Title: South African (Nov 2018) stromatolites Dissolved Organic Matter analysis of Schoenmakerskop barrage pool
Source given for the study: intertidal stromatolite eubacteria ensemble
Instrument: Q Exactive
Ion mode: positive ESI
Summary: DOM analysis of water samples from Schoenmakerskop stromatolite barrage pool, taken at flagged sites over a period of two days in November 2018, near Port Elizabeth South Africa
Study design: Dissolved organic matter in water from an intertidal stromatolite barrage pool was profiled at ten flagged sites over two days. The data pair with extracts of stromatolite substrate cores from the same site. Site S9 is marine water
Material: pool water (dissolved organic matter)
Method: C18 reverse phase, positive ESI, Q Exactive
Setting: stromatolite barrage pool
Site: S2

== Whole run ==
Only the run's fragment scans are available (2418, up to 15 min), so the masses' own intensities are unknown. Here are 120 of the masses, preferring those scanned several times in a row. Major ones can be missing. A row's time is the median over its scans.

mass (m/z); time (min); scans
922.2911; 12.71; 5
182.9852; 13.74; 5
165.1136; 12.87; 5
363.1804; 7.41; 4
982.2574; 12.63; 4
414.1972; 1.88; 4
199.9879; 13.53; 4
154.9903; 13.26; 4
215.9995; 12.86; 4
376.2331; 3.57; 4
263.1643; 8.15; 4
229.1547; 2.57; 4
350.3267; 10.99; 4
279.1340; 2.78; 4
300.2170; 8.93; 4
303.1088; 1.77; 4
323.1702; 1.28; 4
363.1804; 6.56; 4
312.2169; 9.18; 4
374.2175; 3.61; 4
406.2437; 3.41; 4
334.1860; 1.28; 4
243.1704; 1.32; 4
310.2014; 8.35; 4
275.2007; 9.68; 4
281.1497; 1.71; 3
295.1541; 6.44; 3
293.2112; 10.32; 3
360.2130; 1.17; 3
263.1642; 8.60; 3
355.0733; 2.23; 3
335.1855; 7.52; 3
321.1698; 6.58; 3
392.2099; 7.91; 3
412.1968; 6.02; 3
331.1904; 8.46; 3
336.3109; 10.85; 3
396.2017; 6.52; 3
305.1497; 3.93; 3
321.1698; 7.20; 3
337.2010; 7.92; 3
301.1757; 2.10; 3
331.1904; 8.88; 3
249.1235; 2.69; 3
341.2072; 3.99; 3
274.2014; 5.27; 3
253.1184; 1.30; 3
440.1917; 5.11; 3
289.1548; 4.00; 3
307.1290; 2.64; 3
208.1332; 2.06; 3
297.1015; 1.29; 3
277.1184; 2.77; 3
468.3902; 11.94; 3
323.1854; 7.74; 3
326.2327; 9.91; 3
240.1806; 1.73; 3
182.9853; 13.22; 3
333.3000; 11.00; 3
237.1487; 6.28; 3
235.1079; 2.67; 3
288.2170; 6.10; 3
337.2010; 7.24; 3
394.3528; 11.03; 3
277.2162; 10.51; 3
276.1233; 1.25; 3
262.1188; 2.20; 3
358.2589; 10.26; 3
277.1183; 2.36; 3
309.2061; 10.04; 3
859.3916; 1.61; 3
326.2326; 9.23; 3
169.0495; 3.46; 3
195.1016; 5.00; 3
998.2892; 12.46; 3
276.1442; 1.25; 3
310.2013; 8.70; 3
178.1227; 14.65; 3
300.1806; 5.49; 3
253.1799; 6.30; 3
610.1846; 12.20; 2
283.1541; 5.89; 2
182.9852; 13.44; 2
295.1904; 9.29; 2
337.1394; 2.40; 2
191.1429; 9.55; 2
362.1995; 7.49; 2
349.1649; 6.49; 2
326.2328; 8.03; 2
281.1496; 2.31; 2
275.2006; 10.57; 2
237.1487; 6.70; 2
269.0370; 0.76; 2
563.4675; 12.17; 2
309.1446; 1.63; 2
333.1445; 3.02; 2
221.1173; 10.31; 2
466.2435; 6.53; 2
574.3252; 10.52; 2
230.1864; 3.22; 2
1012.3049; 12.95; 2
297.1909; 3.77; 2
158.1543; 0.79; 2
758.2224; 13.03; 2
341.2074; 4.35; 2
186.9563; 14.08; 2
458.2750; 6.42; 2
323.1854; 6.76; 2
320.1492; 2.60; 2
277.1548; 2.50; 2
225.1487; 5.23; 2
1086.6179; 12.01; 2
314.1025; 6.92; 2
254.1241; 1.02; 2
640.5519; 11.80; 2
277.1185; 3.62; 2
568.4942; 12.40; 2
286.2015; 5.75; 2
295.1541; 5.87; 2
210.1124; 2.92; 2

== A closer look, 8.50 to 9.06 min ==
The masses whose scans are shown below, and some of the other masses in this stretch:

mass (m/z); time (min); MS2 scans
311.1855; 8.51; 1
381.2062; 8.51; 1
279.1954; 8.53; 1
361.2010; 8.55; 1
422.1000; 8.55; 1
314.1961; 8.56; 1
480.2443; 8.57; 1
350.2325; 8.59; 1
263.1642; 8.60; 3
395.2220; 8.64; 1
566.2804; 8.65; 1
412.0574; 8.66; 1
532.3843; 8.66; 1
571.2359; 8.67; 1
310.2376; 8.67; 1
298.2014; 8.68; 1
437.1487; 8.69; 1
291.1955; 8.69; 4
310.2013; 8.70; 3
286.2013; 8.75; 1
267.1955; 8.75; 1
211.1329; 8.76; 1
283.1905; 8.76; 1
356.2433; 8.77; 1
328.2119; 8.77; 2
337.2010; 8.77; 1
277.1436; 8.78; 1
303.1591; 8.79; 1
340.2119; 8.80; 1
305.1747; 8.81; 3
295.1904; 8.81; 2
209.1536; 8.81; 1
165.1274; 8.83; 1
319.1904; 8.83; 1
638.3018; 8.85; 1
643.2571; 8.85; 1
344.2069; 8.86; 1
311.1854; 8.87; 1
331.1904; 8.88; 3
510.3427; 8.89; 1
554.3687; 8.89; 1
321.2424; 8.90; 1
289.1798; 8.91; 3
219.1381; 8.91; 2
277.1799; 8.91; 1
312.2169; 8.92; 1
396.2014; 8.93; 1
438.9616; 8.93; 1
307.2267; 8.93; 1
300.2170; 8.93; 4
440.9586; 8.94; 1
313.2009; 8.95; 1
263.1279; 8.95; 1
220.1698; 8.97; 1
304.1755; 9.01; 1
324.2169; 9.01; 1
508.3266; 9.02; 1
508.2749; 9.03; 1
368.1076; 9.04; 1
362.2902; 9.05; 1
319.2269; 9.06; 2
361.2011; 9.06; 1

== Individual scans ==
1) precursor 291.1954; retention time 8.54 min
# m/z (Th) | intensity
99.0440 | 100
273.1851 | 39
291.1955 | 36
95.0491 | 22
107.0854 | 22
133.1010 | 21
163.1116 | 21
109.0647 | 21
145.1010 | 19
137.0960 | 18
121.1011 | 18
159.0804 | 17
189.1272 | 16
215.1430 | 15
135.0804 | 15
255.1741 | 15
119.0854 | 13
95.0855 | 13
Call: Ion formula C18H27O3+; adduct and structure open. (p = 1.00).
Annotated peaks:
- m/z 95.0491 C6H7O+
- m/z 95.0855 C7H11+
- m/z 99.0440 C5H7O2+
- m/z 107.0854 C8H11+
- m/z 109.0647 C7H9O+
- m/z 119.0854 C9H11+
- m/z 133.1010 C10H13+
- m/z 135.0804 C9H11O+
- m/z 137.0960 C9H13O+
- m/z 145.1010 C11H13+
- m/z 159.0804 C11H11O+
- m/z 163.1116 C11H15O+
- m/z 189.1272 C13H17O+
- m/z 215.1430 C15H19O+ (loss of C3H8O2)
- m/z 255.1741 C18H23O+ (loss of 2 H2O)
- m/z 273.1851 C18H25O2+ (loss of H2O)
- m/z 291.1955 precursor

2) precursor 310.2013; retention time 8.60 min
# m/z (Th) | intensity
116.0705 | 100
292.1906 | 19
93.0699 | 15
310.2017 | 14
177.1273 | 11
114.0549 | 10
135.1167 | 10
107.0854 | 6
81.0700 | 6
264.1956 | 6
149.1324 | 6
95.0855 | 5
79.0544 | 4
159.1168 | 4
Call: Ion formula C17H28NO4+; adduct and structure open. (p = 1.00). Class: Carboxylic acids and derivatives.
Annotated peaks:
- m/z 79.0544 C6H7+
- m/z 81.0700 C6H9+
- m/z 93.0699 C7H9+
- m/z 95.0855 C7H11+
- m/z 107.0854 C8H11+
- m/z 114.0549 C5H8NO2+
- m/z 116.0705 C5H10NO2+
- m/z 135.1167 C10H15+
- m/z 149.1324 C11H17+
- m/z 159.1168 C12H15+
- m/z 177.1273 C12H17O+
- m/z 264.1956 C16H26NO2+ (loss of CH2O2)
- m/z 292.1906 C17H26NO3+ (loss of H2O)
- m/z 310.2017 precursor

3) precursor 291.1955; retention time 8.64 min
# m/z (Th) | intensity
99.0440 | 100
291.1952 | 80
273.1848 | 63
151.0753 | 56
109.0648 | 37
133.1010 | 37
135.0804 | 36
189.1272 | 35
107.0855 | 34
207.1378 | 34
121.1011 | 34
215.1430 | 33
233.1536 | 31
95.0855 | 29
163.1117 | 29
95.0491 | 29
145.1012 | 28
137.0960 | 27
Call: Ion formula C18H27O3+; adduct and structure open. (p = 1.00).
Annotated peaks:
- m/z 95.0491 C6H7O+
- m/z 95.0855 C7H11+
- m/z 99.0440 C5H7O2+
- m/z 107.0855 C8H11+
- m/z 109.0648 C7H9O+
- m/z 133.1010 C10H13+
- m/z 135.0804 C9H11O+
- m/z 137.0960 C9H13O+
- m/z 145.1012 C11H13+
- m/z 151.0753 C9H11O2+
- m/z 163.1117 C11H15O+
- m/z 189.1272 C13H17O+
- m/z 207.1378 C13H19O2+ (loss of C5H8O)
- m/z 215.1430 C15H19O+ (loss of C3H8O2)
- m/z 233.1536 C15H21O2+ (loss of C3H6O)
- m/z 273.1848 C18H25O2+ (loss of H2O)
- m/z 291.1952 precursor

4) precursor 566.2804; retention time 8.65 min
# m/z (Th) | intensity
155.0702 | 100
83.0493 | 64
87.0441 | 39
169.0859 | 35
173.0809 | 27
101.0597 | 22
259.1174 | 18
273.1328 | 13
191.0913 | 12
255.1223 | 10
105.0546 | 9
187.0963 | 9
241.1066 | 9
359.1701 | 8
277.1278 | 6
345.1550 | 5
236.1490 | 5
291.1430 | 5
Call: Likely formula C25H40O13 ([M+NH4]+, ion C25H44NO13+). (p = 1.00). Class: Carboxylic acids and derivatives.
Annotated peaks:
- m/z 83.0493 C5H7O+
- m/z 87.0441 C4H7O2+
- m/z 101.0597 C5H9O2+
- m/z 105.0546 C4H9O3+
- m/z 155.0702 C8H11O3+
- m/z 169.0859 C9H13O3+
- m/z 173.0809 C8H13O4+
- m/z 187.0963 C9H15O4+
- m/z 191.0913 C8H15O5+
- m/z 236.1490 C10H22NO5+
- m/z 241.1066 C12H17O5+
- m/z 255.1223 C13H19O5+
- m/z 259.1174 C12H19O6+
- m/z 273.1328 C13H21O6+
- m/z 277.1278 C12H21O7+
- m/z 291.1430 C13H23O7+
- m/z 345.1550 C16H25O8+
- m/z 359.1701 C17H27O8+

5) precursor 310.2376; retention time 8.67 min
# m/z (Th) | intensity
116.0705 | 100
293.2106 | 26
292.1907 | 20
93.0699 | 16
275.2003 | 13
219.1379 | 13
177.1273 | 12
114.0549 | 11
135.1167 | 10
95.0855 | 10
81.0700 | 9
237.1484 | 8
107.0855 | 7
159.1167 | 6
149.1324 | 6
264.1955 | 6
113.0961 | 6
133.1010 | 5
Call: Ion formula C18H32NO3+; adduct and structure open. (p = 1.00).
Annotated peaks:
- m/z 81.0700 C6H9+
- m/z 93.0699 C7H9+
- m/z 95.0855 C7H11+
- m/z 107.0855 C8H11+
- m/z 113.0961 C7H13O+
- m/z 114.0549 C5H8NO2+
- m/z 116.0705 C5H10NO2+
- m/z 133.1010 C10H13+
- m/z 135.1167 C10H15+
- m/z 149.1324 C11H17+
- m/z 159.1167 C12H15+
- m/z 177.1273 C12H17O+
- m/z 237.1484 C14H21O3+ (loss of C4H11N)
- m/z 264.1955 C16H26NO2+ (loss of C2H6O)
- m/z 275.2003 C18H27O2+ (loss of H2O + NH3)
- m/z 293.2106 C18H29O3+ (loss of NH3)

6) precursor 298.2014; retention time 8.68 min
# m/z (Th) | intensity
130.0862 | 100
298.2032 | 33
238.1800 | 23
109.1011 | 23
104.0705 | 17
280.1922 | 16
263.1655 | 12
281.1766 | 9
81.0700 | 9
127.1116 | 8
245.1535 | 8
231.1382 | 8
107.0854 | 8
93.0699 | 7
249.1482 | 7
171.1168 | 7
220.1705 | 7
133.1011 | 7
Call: Ion formula C16H28NO4+; adduct and structure open. (p = 1.00).
Annotated peaks:
- m/z 81.0700 C6H9+
- m/z 93.0699 C7H9+
- m/z 104.0705 C4H10NO2+
- m/z 107.0854 C8H11+
- m/z 109.1011 C8H13+
- m/z 127.1116 C8H15O+
- m/z 130.0862 C6H12NO2+
- m/z 133.1011 C10H13+
- m/z 171.1168 C13H15+
- m/z 220.1705 C14H22NO+ (loss of C2H6O3)
- m/z 231.1382 C15H19O2+
- m/z 238.1800 C14H24NO2+ (loss of C2H4O2)
- m/z 245.1535 C16H21O2+ (loss of 2 H2O + NH3)
- m/z 249.1482 C15H21O3+
- m/z 298.2032 precursor

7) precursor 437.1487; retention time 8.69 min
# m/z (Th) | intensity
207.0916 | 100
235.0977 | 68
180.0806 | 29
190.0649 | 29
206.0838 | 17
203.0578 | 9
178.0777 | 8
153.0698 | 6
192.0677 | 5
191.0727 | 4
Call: Losartan carboxylic acid, C22H21ClN6O2, [M+H]+, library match (level 2). SMILES CCCCc1nc(Cl)c(C(=O)O)n1Cc1ccc(-c2ccccc2-c2nn[nH]n2)cc1.
Annotated peaks:
- m/z 153.0698 C12H9+
- m/z 180.0806 C13H10N+
- m/z 190.0649 C14H8N+
- m/z 203.0578 C8H12ClN2O2+ from *n1c(CCCC)nc(Cl)c1C(=O)O
- m/z 206.0838 C14H10N2+•
- m/z 207.0916 C14H11N2+
- m/z 235.0977 C14H11N4+ from *Cc1ccc(-c2ccccc2-c2nn[nH]n2)cc1

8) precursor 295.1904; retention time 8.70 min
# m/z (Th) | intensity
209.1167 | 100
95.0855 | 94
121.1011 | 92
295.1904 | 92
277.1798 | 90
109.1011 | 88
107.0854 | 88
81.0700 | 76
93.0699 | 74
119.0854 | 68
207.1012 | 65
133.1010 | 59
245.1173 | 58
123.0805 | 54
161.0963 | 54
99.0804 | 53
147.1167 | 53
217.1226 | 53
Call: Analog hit: Walleminone | C=C1CC(O)C(O)C(C)C(=O)CC2C1CC2(C)C | [M+H]+ | delta +42.0106 | +C2H2O. Formula C17H26O4, [M+H]+. The link is tentative.
Annotated peaks:
- m/z 81.0700 C6H9+
- m/z 93.0699 C7H9+
- m/z 95.0855 C7H11+
- m/z 99.0804 C6H11O+
- m/z 107.0854 C8H11+
- m/z 109.1011 C8H13+
- m/z 119.0854 C9H11+
- m/z 123.0805 C8H11O+
- m/z 133.1010 C10H13+
- m/z 147.1167 C11H15+
- m/z 161.0963 C11H13O+
- m/z 207.1012 C12H15O3+ (loss of C5H12O)
- m/z 209.1167 C12H17O3+ (loss of C5H10O)
- m/z 277.1798 C17H25O3+ (loss of H2O)
- m/z 295.1904 precursor

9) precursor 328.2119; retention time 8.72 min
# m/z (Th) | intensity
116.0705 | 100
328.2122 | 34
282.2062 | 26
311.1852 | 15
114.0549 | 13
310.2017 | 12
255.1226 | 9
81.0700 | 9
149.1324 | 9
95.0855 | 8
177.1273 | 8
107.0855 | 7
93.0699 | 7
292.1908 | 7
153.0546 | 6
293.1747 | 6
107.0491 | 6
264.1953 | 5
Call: Ion formula C17H30NO5+; adduct and structure open. (p = 1.00). Class: Carboxylic acids and derivatives.
Annotated peaks:
- m/z 81.0700 C6H9+
- m/z 93.0699 C7H9+
- m/z 95.0855 C7H11+
- m/z 107.0491 C7H7O+
- m/z 107.0855 C8H11+
- m/z 114.0549 C5H8NO2+
- m/z 116.0705 C5H10NO2+
- m/z 149.1324 C11H17+
- m/z 153.0546 C8H9O3+
- m/z 177.1273 C12H17O+
- m/z 255.1226 C13H19O5+ (loss of C4H11N)
- m/z 264.1953 C16H26NO2+ (loss of CH2O2 + H2O)
- m/z 282.2062 C16H28NO3+ (loss of CH2O2)
- m/z 292.1908 C17H26NO3+ (loss of 2 H2O)
- m/z 293.1747 C17H25O4+ (loss of H2O + NH3)
- m/z 310.2017 C17H28NO4+ (loss of H2O)
- m/z 311.1852 C17H27O5+ (loss of NH3)
- m/z 328.2122 precursor

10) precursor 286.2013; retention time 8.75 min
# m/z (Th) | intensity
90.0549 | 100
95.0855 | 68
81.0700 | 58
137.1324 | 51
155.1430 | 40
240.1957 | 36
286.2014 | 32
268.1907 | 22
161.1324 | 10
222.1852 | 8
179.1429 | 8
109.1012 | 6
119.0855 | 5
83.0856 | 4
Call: Ion formula C15H28NO4+; adduct and structure open. (p = 1.00). Class: Carboxylic acids and derivatives.
Annotated peaks:
- m/z 81.0700 C6H9+
- m/z 83.0856 C6H11+
- m/z 90.0549 C3H8NO2+
- m/z 95.0855 C7H11+
- m/z 109.1012 C8H13+
- m/z 119.0855 C9H11+
- m/z 137.1324 C10H17+
- m/z 155.1430 C10H19O+
- m/z 161.1324 C12H17+
- m/z 179.1429 C12H19O+
- m/z 222.1852 C14H24NO+ (loss of CH2O2 + H2O)
- m/z 240.1957 C14H26NO2+ (loss of CH2O2)
- m/z 268.1907 C15H26NO3+ (loss of H2O)
- m/z 286.2014 precursor

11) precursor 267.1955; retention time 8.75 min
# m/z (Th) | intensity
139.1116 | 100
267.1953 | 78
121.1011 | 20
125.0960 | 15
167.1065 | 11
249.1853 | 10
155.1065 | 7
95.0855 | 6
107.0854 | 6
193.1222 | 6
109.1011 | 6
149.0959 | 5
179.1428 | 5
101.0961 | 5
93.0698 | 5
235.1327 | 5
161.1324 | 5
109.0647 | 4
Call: Ion formula C16H27O3+; adduct and structure open. (p = 0.96).
Annotated peaks:
- m/z 93.0698 C7H9+
- m/z 95.0855 C7H11+
- m/z 101.0961 C6H13O+
- m/z 107.0854 C8H11+
- m/z 109.0647 C7H9O+
- m/z 109.1011 C8H13+
- m/z 125.0960 C8H13O+
- m/z 139.1116 C9H15O+
- m/z 149.0959 C10H13O+
- m/z 155.1065 C9H15O2+
- m/z 161.1324 C12H17+
- m/z 167.1065 C10H15O2+
- m/z 179.1428 C12H19O+ (loss of C4H8O2)
- m/z 193.1222 C12H17O2+ (loss of C4H10O)
- m/z 249.1853 C16H25O2+ (loss of H2O)
- m/z 267.1953 precursor

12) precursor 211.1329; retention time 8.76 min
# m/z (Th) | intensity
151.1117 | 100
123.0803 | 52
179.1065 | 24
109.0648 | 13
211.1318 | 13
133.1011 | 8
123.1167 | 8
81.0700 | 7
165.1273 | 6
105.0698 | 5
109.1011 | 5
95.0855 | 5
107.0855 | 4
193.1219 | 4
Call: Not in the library, but it fragments like Methyl jasmonate (CCC=CCC1C(=O)CCC1CC(=O)OC) offset by -14.0157 = -CH2. That gives C12H18O3 ([M+H]+). The scaffold is a hypothesis.
Annotated peaks:
- m/z 81.0700 C6H9+
- m/z 95.0855 C7H11+
- m/z 105.0698 C8H9+
- m/z 107.0855 C8H11+
- m/z 109.0648 C7H9O+
- m/z 109.1011 C8H13+
- m/z 123.0803 C8H11O+ (loss of C4H8O2)
- m/z 123.1167 C9H15+ (loss of C3H4O3)
- m/z 133.1011 C10H13+ (loss of C2H6O3)
- m/z 151.1117 C10H15O+ (loss of C2H4O2)
- m/z 165.1273 C11H17O+ (loss of CH2O2)
- m/z 179.1065 C11H15O2+ (loss of CH4O)
- m/z 193.1219 C12H17O2+ (loss of H2O)
- m/z 211.1318 precursor

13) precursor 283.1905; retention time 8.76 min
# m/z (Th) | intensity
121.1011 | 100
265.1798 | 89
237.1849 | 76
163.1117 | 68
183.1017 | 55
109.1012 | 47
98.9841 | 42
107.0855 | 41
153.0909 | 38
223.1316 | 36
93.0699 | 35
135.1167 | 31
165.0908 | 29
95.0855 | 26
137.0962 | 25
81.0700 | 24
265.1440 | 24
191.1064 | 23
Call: Ion formula C16H27O4+; adduct and structure open. (p = 1.00).
Annotated peaks:
- m/z 81.0700 C6H9+
- m/z 93.0699 C7H9+
- m/z 95.0855 C7H11+
- m/z 107.0855 C8H11+
- m/z 109.1012 C8H13+
- m/z 135.1167 C10H15+
- m/z 137.0962 C9H13O+
- m/z 153.0909 C9H13O2+
- m/z 163.1117 C11H15O+
- m/z 165.0908 C10H13O2+
- m/z 183.1017 C10H15O3+
- m/z 237.1849 C15H25O2+ (loss of CH2O2)
- m/z 265.1798 C16H25O3+ (loss of H2O)

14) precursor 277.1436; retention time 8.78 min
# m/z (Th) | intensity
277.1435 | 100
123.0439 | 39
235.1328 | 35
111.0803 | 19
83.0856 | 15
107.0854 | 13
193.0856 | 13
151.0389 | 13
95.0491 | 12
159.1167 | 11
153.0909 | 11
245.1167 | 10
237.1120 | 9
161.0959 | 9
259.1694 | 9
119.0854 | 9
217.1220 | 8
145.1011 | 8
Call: Ion formula C16H21O4+; adduct and structure open. (p = 0.99).
Annotated peaks:
- m/z 83.0856 C6H11+
- m/z 95.0491 C6H7O+
- m/z 107.0854 C8H11+
- m/z 111.0803 C7H11O+
- m/z 119.0854 C9H11+
- m/z 123.0439 C7H7O2+
- m/z 145.1011 C11H13+
- m/z 151.0389 C8H7O3+
- m/z 153.0909 C9H13O2+
- m/z 159.1167 C12H15+
- m/z 161.0959 C11H13O+
- m/z 193.0856 C11H13O3+ (loss of C5H8O)
- m/z 217.1220 C14H17O2+ (loss of C2H4O2)
- m/z 235.1328 C14H19O3+ (loss of C2H2O)
- m/z 237.1120 C13H17O4+ (loss of C3H4)
- m/z 245.1167 C15H17O3+ (loss of CH4O)
- m/z 277.1435 precursor

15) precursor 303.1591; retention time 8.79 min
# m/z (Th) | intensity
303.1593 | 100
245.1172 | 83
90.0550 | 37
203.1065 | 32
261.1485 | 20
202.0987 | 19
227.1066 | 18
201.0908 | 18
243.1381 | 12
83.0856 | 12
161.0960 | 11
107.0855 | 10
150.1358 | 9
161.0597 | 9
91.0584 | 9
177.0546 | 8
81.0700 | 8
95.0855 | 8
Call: Ion formula C18H23O4+; adduct and structure open. (p = 1.00).
Annotated peaks:
- m/z 81.0700 C6H9+
- m/z 83.0856 C6H11+
- m/z 95.0855 C7H11+
- m/z 107.0855 C8H11+
- m/z 161.0597 C10H9O2+
- m/z 161.0960 C11H13O+
- m/z 177.0546 C10H9O3+
- m/z 201.0908 C13H13O2+
- m/z 202.0987 C13H14O2+•
- m/z 203.1065 C13H15O2+
- m/z 227.1066 C15H15O2+ (loss of C3H8O2)
- m/z 243.1381 C16H19O2+ (loss of C2H4O2)
- m/z 245.1172 C15H17O3+ (loss of C3H6O)
- m/z 261.1485 C16H21O3+ (loss of C2H2O)
- m/z 303.1593 precursor

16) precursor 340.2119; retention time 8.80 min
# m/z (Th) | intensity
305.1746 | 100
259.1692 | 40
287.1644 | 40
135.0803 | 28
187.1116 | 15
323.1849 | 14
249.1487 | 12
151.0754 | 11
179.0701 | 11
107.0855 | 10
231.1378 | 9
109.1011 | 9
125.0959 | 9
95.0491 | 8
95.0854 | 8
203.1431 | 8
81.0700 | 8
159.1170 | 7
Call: Likely formula C18H26O5 ([M+NH4]+, ion C18H30NO5+). (p = 0.99).
Annotated peaks:
- m/z 81.0700 C6H9+
- m/z 95.0491 C6H7O+
- m/z 95.0854 C7H11+
- m/z 107.0855 C8H11+
- m/z 109.1011 C8H13+
- m/z 125.0959 C8H13O+
- m/z 135.0803 C9H11O+
- m/z 151.0754 C9H11O2+
- m/z 159.1170 C12H15+
- m/z 179.0701 C10H11O3+
- m/z 187.1116 C13H15O+
- m/z 203.1431 C14H19O+
- m/z 231.1378 C15H19O2+
- m/z 249.1487 C15H21O3+ (loss of C3H9NO2)
- m/z 259.1692 C17H23O2+
- m/z 287.1644 C18H23O3+ (loss of 2 H2O + NH3)
- m/z 305.1746 C18H25O4+ (loss of H2O + NH3)
- m/z 323.1849 C18H27O5+ (loss of NH3)

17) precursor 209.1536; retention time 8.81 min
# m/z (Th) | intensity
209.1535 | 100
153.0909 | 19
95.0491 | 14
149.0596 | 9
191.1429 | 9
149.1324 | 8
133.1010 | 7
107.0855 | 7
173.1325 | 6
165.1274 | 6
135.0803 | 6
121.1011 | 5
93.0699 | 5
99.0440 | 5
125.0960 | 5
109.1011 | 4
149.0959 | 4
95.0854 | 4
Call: Ion formula C13H21O2+; adduct and structure open. (p = 1.00).
Annotated peaks:
- m/z 93.0699 C7H9+
- m/z 95.0491 C6H7O+
- m/z 95.0854 C7H11+
- m/z 99.0440 C5H7O2+
- m/z 107.0855 C8H11+
- m/z 109.1011 C8H13+
- m/z 125.0960 C8H13O+ (loss of C5H8O)
- m/z 133.1010 C10H13+ (loss of C3H8O2)
- m/z 135.0803 C9H11O+ (loss of C4H10O)
- m/z 149.0959 C10H13O+ (loss of C3H8O)
- m/z 149.1324 C11H17+ (loss of C2H4O2)
- m/z 153.0909 C9H13O2+ (loss of C4H8)
- m/z 165.1274 C11H17O+ (loss of C2H4O)
- m/z 173.1325 C13H17+ (loss of 2 H2O)
- m/z 191.1429 C13H19O+ (loss of H2O)
- m/z 209.1535 precursor

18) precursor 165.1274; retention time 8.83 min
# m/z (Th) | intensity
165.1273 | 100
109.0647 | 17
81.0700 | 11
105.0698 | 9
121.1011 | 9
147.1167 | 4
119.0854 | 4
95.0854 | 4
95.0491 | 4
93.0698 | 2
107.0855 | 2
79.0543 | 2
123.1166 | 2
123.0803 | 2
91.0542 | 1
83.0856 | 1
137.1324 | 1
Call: Ion formula C11H17O+; adduct and structure open. (p = 1.00).
Annotated peaks:
- m/z 79.0543 C6H7+ (loss of C5H10O)
- m/z 81.0700 C6H9+ (loss of C5H8O)
- m/z 83.0856 C6H11+ (loss of C5H6O)
- m/z 91.0542 C7H7+ (loss of C4H10O)
- m/z 93.0698 C7H9+ (loss of C4H8O)
- m/z 95.0491 C6H7O+ (loss of C5H10)
- m/z 95.0854 C7H11+ (loss of C4H6O)
- m/z 105.0698 C8H9+ (loss of C3H8O)
- m/z 107.0855 C8H11+ (loss of C3H6O)
- m/z 109.0647 C7H9O+ (loss of C4H8)
- m/z 119.0854 C9H11+ (loss of C2H6O)
- m/z 123.0803 C8H11O+ (loss of C3H6)
- m/z 123.1166 C9H15+ (loss of C2H2O)
- m/z 137.1324 C10H17+ (loss of CO)
- m/z 147.1167 C11H15+ (loss of H2O)
- m/z 165.1273 precursor

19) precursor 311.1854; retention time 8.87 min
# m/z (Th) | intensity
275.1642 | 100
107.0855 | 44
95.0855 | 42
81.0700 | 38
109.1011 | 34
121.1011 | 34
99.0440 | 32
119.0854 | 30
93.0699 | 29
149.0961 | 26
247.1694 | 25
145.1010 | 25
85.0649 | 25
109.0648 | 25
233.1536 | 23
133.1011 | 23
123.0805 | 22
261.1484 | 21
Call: Ion formula C17H27O5+; adduct and structure open. (p = 0.99).
Annotated peaks:
- m/z 81.0700 C6H9+
- m/z 85.0649 C5H9O+
- m/z 93.0699 C7H9+
- m/z 95.0855 C7H11+
- m/z 99.0440 C5H7O2+
- m/z 107.0855 C8H11+
- m/z 109.0648 C7H9O+
- m/z 109.1011 C8H13+
- m/z 119.0854 C9H11+
- m/z 123.0805 C8H11O+
- m/z 133.1011 C10H13+
- m/z 145.1010 C11H13+
- m/z 149.0961 C10H13O+
- m/z 233.1536 C15H21O2+ (loss of C2H6O3)
- m/z 247.1694 C16H23O2+ (loss of CH2O2 + H2O)
- m/z 261.1484 C16H21O3+
- m/z 275.1642 C17H23O3+ (loss of 2 H2O)

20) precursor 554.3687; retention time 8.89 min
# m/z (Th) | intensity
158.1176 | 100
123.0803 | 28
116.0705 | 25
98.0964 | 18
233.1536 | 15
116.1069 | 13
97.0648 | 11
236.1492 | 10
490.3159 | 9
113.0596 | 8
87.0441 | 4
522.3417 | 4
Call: Likely formula C30H51NO8 ([M+H]+, ion C30H52NO8+). (p = 0.96).
Annotated peaks:
- m/z 87.0441 C4H7O2+
- m/z 97.0648 C6H9O+
- m/z 98.0964 C6H12N+
- m/z 113.0596 C6H9O2+
- m/z 116.0705 C5H10NO2+
- m/z 116.1069 C6H14NO+
- m/z 123.0803 C8H11O+
- m/z 158.1176 C8H16NO2+
- m/z 233.1536 C15H21O2+
- m/z 236.1492 C10H22NO5+
- m/z 490.3159 C28H44NO6+
- m/z 522.3417 C29H48NO7+ (loss of CH4O)
Chance of each structure:
- CCC1OC(=O)C(C)=CC(C)C(OC2OC(C)CC(N(C)C)C2O)C(C)(OC)CC(C)C(=O)C(C)=CC1(C)O as [M+H]+ (25%)
- CCC1OC(=O)C(C)C(O)C(C)C(OC2OC(C)CC(N(C)C)C2O)C(C)(OC)CC(C)C(=O)C(C)=CC1(C)O as [M+H-H2O]+ (6%)
- CCC1OC(=O)C(C)C(O)C(C)C(OC2OC(C)CC(N(C)C)C2O)C(C)(OC)CC(C)=C2OC1(C)C=C2C as [M+H]+ (6%)
- CCC1OC(=O)C(C)C(=O)C(C)C(OC2OC(C)CC(N(C)C)C2O)C(C)(OC)CC(C)C(=O)C(C)=CC1C as [M+H]+ (in silico) (3%)
- other (60%)

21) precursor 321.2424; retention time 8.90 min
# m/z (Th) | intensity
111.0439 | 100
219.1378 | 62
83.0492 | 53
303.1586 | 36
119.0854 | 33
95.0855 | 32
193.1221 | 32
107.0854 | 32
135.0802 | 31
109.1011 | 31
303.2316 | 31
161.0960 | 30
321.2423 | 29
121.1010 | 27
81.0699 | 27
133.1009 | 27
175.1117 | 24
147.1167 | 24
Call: Ion formula C20H33O3+; adduct and structure open. (p = 1.00).
Annotated peaks:
- m/z 81.0699 C6H9+
- m/z 83.0492 C5H7O+
- m/z 95.0855 C7H11+
- m/z 107.0854 C8H11+
- m/z 109.1011 C8H13+
- m/z 111.0439 C6H7O2+
- m/z 119.0854 C9H11+
- m/z 133.1009 C10H13+
- m/z 135.0802 C9H11O+
- m/z 147.1167 C11H15+
- m/z 161.0960 C11H13O+
- m/z 175.1117 C12H15O+
- m/z 193.1221 C12H17O2+
- m/z 219.1378 C14H19O2+
- m/z 303.2316 C20H31O2+ (loss of H2O)
- m/z 321.2423 precursor

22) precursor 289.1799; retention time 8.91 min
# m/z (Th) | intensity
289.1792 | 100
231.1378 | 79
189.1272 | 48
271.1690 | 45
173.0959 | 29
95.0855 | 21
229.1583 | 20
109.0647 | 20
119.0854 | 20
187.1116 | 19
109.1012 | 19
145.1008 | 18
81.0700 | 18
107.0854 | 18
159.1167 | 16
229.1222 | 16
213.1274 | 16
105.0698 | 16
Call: Ion formula C18H25O3+; adduct and structure open. (p = 0.99).
Annotated peaks:
- m/z 81.0700 C6H9+
- m/z 95.0855 C7H11+
- m/z 105.0698 C8H9+
- m/z 107.0854 C8H11+
- m/z 109.0647 C7H9O+
- m/z 109.1012 C8H13+
- m/z 119.0854 C9H11+
- m/z 145.1008 C11H13+
- m/z 159.1167 C12H15+
- m/z 173.0959 C12H13O+
- m/z 187.1116 C13H15O+
- m/z 189.1272 C13H17O+
- m/z 213.1274 C15H17O+ (loss of C3H8O2)
- m/z 229.1222 C15H17O2+ (loss of C3H8O)
- m/z 229.1583 C16H21O+ (loss of C2H4O2)
- m/z 231.1378 C15H19O2+ (loss of C3H6O)
- m/z 271.1690 C18H23O2+ (loss of H2O)
- m/z 289.1792 precursor

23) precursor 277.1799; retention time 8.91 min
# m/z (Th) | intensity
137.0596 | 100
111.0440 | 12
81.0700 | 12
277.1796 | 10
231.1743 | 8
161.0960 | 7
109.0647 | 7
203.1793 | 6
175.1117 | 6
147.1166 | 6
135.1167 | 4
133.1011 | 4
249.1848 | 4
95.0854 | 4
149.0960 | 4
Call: Ion formula C17H25O3+; adduct and structure open. (p = 1.00).
Annotated peaks:
- m/z 81.0700 C6H9+
- m/z 95.0854 C7H11+
- m/z 109.0647 C7H9O+
- m/z 111.0440 C6H7O2+
- m/z 133.1011 C10H13+
- m/z 135.1167 C10H15+
- m/z 137.0596 C8H9O2+
- m/z 147.1166 C11H15+
- m/z 149.0960 C10H13O+
- m/z 161.0960 C11H13O+
- m/z 175.1117 C12H15O+
- m/z 203.1793 C15H23+ (loss of C2H2O3)
- m/z 231.1743 C16H23O+ (loss of CH2O2)
- m/z 249.1848 C16H25O2+ (loss of CO)
- m/z 277.1796 precursor

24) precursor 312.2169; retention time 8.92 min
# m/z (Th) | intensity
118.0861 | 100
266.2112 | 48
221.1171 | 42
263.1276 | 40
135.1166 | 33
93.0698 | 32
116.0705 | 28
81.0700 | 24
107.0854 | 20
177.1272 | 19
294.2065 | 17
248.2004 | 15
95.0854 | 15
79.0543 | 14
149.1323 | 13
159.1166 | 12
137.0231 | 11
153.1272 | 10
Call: Likely formula C17H29NO4 ([M+H]+, ion C17H30NO4+). (p = 0.81).
Annotated peaks:
- m/z 79.0543 C6H7+
- m/z 81.0700 C6H9+
- m/z 93.0698 C7H9+
- m/z 95.0854 C7H11+
- m/z 107.0854 C8H11+
- m/z 116.0705 C5H10NO2+
- m/z 118.0861 C5H12NO2+
- m/z 135.1166 C10H15+
- m/z 137.0231 C7H5O3+
- m/z 149.1323 C11H17+
- m/z 153.1272 C10H17O+
- m/z 159.1166 C12H15+
- m/z 177.1272 C12H17O+
- m/z 248.2004 C16H26NO+ (loss of CH2O2 + H2O)
- m/z 266.2112 C16H28NO2+ (loss of CH2O2)
- m/z 294.2065 C17H28NO3+ (loss of H2O)

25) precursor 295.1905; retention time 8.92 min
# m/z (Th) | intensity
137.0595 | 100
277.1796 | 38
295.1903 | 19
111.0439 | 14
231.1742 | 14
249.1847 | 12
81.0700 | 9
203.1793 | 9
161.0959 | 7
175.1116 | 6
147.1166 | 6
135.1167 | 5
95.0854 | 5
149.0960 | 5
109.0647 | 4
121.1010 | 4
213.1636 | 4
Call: Likely formula C17H26O4 ([M+H]+, ion C17H27O4+). (p = 0.85).
Annotated peaks:
- m/z 81.0700 C6H9+
- m/z 95.0854 C7H11+
- m/z 109.0647 C7H9O+
- m/z 111.0439 C6H7O2+
- m/z 135.1167 C10H15+
- m/z 137.0595 C8H9O2+
- m/z 147.1166 C11H15+
- m/z 149.0960 C10H13O+
- m/z 161.0959 C11H13O+
- m/z 175.1116 C12H15O+
- m/z 203.1793 C15H23+ (loss of C2H4O4)
- m/z 213.1636 C16H21+
- m/z 231.1742 C16H23O+ (loss of CH2O2 + H2O)
- m/z 249.1847 C16H25O2+ (loss of CH2O2)
- m/z 277.1796 C17H25O3+ (loss of H2O)
- m/z 295.1903 precursor

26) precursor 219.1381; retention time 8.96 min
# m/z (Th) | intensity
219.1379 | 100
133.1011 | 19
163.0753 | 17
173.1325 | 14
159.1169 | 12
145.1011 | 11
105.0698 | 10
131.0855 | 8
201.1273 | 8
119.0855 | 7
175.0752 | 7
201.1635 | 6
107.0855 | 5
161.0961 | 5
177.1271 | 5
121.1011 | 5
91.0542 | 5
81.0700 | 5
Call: Ion formula C14H19O2+; adduct and structure open. (p = 0.99).
Annotated peaks:
- m/z 81.0700 C6H9+
- m/z 91.0542 C7H7+
- m/z 105.0698 C8H9+
- m/z 107.0855 C8H11+
- m/z 119.0855 C9H11+
- m/z 131.0855 C10H11+ (loss of C4H8O2)
- m/z 133.1011 C10H13+ (loss of C4H6O2)
- m/z 145.1011 C11H13+ (loss of C3H6O2)
- m/z 159.1169 C12H15+ (loss of C2H4O2)
- m/z 161.0961 C11H13O+ (loss of C3H6O)
- m/z 163.0753 C10H11O2+ (loss of C4H8)
- m/z 173.1325 C13H17+ (loss of CH2O2)
- m/z 175.0752 C11H11O2+ (loss of C3H8)
- m/z 177.1271 C12H17O+ (loss of C2H2O)
- m/z 201.1273 C14H17O+ (loss of H2O)
- m/z 219.1379 precursor

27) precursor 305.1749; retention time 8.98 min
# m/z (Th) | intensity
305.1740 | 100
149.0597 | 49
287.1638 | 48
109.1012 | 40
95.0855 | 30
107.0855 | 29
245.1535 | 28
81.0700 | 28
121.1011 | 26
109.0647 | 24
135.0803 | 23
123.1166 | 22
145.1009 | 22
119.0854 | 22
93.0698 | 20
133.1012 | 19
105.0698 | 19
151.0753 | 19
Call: Ion formula C18H25O4+; adduct and structure open. (p = 1.00).
Annotated peaks:
- m/z 81.0700 C6H9+
- m/z 93.0698 C7H9+
- m/z 95.0855 C7H11+
- m/z 105.0698 C8H9+
- m/z 107.0855 C8H11+
- m/z 109.0647 C7H9O+
- m/z 109.1012 C8H13+
- m/z 119.0854 C9H11+
- m/z 123.1166 C9H15+
- m/z 133.1012 C10H13+
- m/z 135.0803 C9H11O+
- m/z 145.1009 C11H13+
- m/z 149.0597 C9H9O2+
- m/z 151.0753 C9H11O2+
- m/z 245.1535 C16H21O2+ (loss of C2H4O2)
- m/z 287.1638 C18H23O3+ (loss of H2O)
- m/z 305.1740 precursor

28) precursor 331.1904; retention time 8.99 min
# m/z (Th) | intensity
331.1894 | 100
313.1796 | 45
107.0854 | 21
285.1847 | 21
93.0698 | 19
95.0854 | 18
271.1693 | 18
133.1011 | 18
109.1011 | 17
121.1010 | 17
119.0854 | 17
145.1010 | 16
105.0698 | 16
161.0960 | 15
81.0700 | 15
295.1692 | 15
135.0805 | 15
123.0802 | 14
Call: Ion formula C20H27O4+; adduct and structure open. (p = 0.99).
Annotated peaks:
- m/z 81.0700 C6H9+
- m/z 93.0698 C7H9+
- m/z 95.0854 C7H11+
- m/z 105.0698 C8H9+
- m/z 107.0854 C8H11+
- m/z 109.1011 C8H13+
- m/z 119.0854 C9H11+
- m/z 123.0802 C8H11O+
- m/z 133.1011 C10H13+
- m/z 135.0805 C9H11O+
- m/z 145.1010 C11H13+
- m/z 161.0960 C11H13O+
- m/z 271.1693 C18H23O2+ (loss of C2H4O2)
- m/z 285.1847 C19H25O2+ (loss of CH2O2)
- m/z 295.1692 C20H23O2+ (loss of 2 H2O)
- m/z 313.1796 C20H25O3+ (loss of H2O)
- m/z 331.1894 precursor

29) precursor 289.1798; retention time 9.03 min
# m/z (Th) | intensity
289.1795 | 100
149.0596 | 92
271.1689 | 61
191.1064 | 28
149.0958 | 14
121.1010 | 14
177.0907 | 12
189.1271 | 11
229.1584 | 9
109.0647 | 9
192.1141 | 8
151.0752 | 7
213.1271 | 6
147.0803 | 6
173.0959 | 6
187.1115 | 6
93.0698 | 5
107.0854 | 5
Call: Ion formula C18H25O3+; adduct and structure open. (p = 1.00).
Annotated peaks:
- m/z 93.0698 C7H9+
- m/z 107.0854 C8H11+
- m/z 109.0647 C7H9O+
- m/z 147.0803 C10H11O+
- m/z 149.0596 C9H9O2+
- m/z 149.0958 C10H13O+
- m/z 151.0752 C9H11O2+
- m/z 173.0959 C12H13O+
- m/z 177.0907 C11H13O2+
- m/z 187.1115 C13H15O+
- m/z 189.1271 C13H17O+
- m/z 191.1064 C12H15O2+ (loss of C6H10O)
- m/z 213.1271 C15H17O+ (loss of C3H8O2)
- m/z 229.1584 C16H21O+ (loss of C2H4O2)
- m/z 271.1689 C18H23O2+ (loss of H2O)
- m/z 289.1795 precursor

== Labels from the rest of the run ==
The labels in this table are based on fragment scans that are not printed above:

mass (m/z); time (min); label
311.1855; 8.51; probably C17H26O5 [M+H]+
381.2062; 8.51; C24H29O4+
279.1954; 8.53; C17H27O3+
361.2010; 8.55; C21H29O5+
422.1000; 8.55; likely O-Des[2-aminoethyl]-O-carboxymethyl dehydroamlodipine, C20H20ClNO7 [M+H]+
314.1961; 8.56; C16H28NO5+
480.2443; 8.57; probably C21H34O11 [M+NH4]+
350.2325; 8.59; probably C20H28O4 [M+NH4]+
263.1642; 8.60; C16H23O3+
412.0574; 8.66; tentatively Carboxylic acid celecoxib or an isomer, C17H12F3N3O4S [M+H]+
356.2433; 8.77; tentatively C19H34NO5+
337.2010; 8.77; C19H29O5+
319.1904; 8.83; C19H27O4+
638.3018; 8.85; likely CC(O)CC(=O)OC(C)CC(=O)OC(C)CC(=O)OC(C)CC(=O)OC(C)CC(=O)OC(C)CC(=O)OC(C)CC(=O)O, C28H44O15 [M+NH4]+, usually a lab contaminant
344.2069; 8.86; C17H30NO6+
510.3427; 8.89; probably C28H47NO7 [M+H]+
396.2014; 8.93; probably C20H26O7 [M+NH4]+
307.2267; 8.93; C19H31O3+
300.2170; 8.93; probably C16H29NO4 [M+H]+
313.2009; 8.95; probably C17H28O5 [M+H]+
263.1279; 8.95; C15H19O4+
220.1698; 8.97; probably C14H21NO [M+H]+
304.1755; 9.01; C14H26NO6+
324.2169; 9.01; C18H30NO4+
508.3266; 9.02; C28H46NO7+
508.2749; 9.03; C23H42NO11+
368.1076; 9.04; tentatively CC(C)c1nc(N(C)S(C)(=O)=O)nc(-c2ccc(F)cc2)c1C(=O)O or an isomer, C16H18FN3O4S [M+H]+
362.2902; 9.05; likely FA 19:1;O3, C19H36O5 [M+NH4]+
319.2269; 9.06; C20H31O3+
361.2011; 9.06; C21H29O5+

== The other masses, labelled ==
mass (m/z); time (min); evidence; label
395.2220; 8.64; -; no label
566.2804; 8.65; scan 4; probably C25H40O13 [M+NH4]+
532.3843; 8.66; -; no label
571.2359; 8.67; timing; probably [M+Na]+ of the molecule that gives 566.2804 (C25H40O13)
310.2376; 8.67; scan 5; C18H32NO3+
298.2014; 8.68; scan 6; C16H28NO4+
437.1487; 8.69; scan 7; putatively Losartan carboxylic acid, C22H21ClN6O2 [M+H]+
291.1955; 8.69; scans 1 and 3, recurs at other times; C18H27O3+ (perhaps background, or a peak's tail)
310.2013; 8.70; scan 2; C17H28NO4+
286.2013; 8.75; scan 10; C15H28NO4+
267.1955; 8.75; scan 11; C16H27O3+
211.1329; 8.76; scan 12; probably C12H18O3 [M+H]+
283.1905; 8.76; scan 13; C16H27O4+
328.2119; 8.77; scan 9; C17H30NO5+
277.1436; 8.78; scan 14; C16H21O4+
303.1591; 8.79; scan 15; C18H23O4+
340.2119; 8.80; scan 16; probably C18H26O5 [M+NH4]+
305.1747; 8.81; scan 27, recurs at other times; C18H25O4+ (perhaps background, or a peak's tail)
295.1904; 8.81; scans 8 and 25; probably C17H26O4 [M+H]+
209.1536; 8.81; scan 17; C13H21O2+
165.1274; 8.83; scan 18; C11H17O+
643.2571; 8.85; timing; probably [M+Na]+ of the molecule that gives 638.3018 (C28H44O15), usually a lab contaminant
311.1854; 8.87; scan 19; C17H27O5+
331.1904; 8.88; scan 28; C20H27O4+
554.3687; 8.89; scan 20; probably C30H51NO8 [M+H]+
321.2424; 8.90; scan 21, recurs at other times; C20H33O3+ (perhaps background, or a peak's tail)
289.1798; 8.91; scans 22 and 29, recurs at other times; C18H25O3+ (perhaps background, or a peak's tail)
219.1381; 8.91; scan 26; C14H19O2+
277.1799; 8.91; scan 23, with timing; probably [M+H-2H2O]+ of the molecule that gives 313.2009 (C17H28O5)
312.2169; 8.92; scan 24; probably C17H29NO4 [M+H]+
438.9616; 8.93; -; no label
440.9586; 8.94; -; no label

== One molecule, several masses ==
- At 8.65 min, 2 masses probably come from one molecule, C25H40O13: 566.2804 [M+NH4]+ and 571.2359 [M+Na]+.
- At 8.85 min, 2 masses probably come from one molecule, likely CC(O)CC(=O)OC(C)CC(=O)OC(C)CC(=O)OC(C)CC(=O)OC(C)CC(=O)OC(C)CC(=O)OC(C)CC(=O)O (C28H44O15), usually a lab contaminant: 638.3018 [M+NH4]+ and 643.2571 [M+Na]+.
- At 8.95 min, 2 masses probably come from one molecule, C17H28O5: 313.2009 [M+H]+ and 277.1799 [M+H-2H2O]+.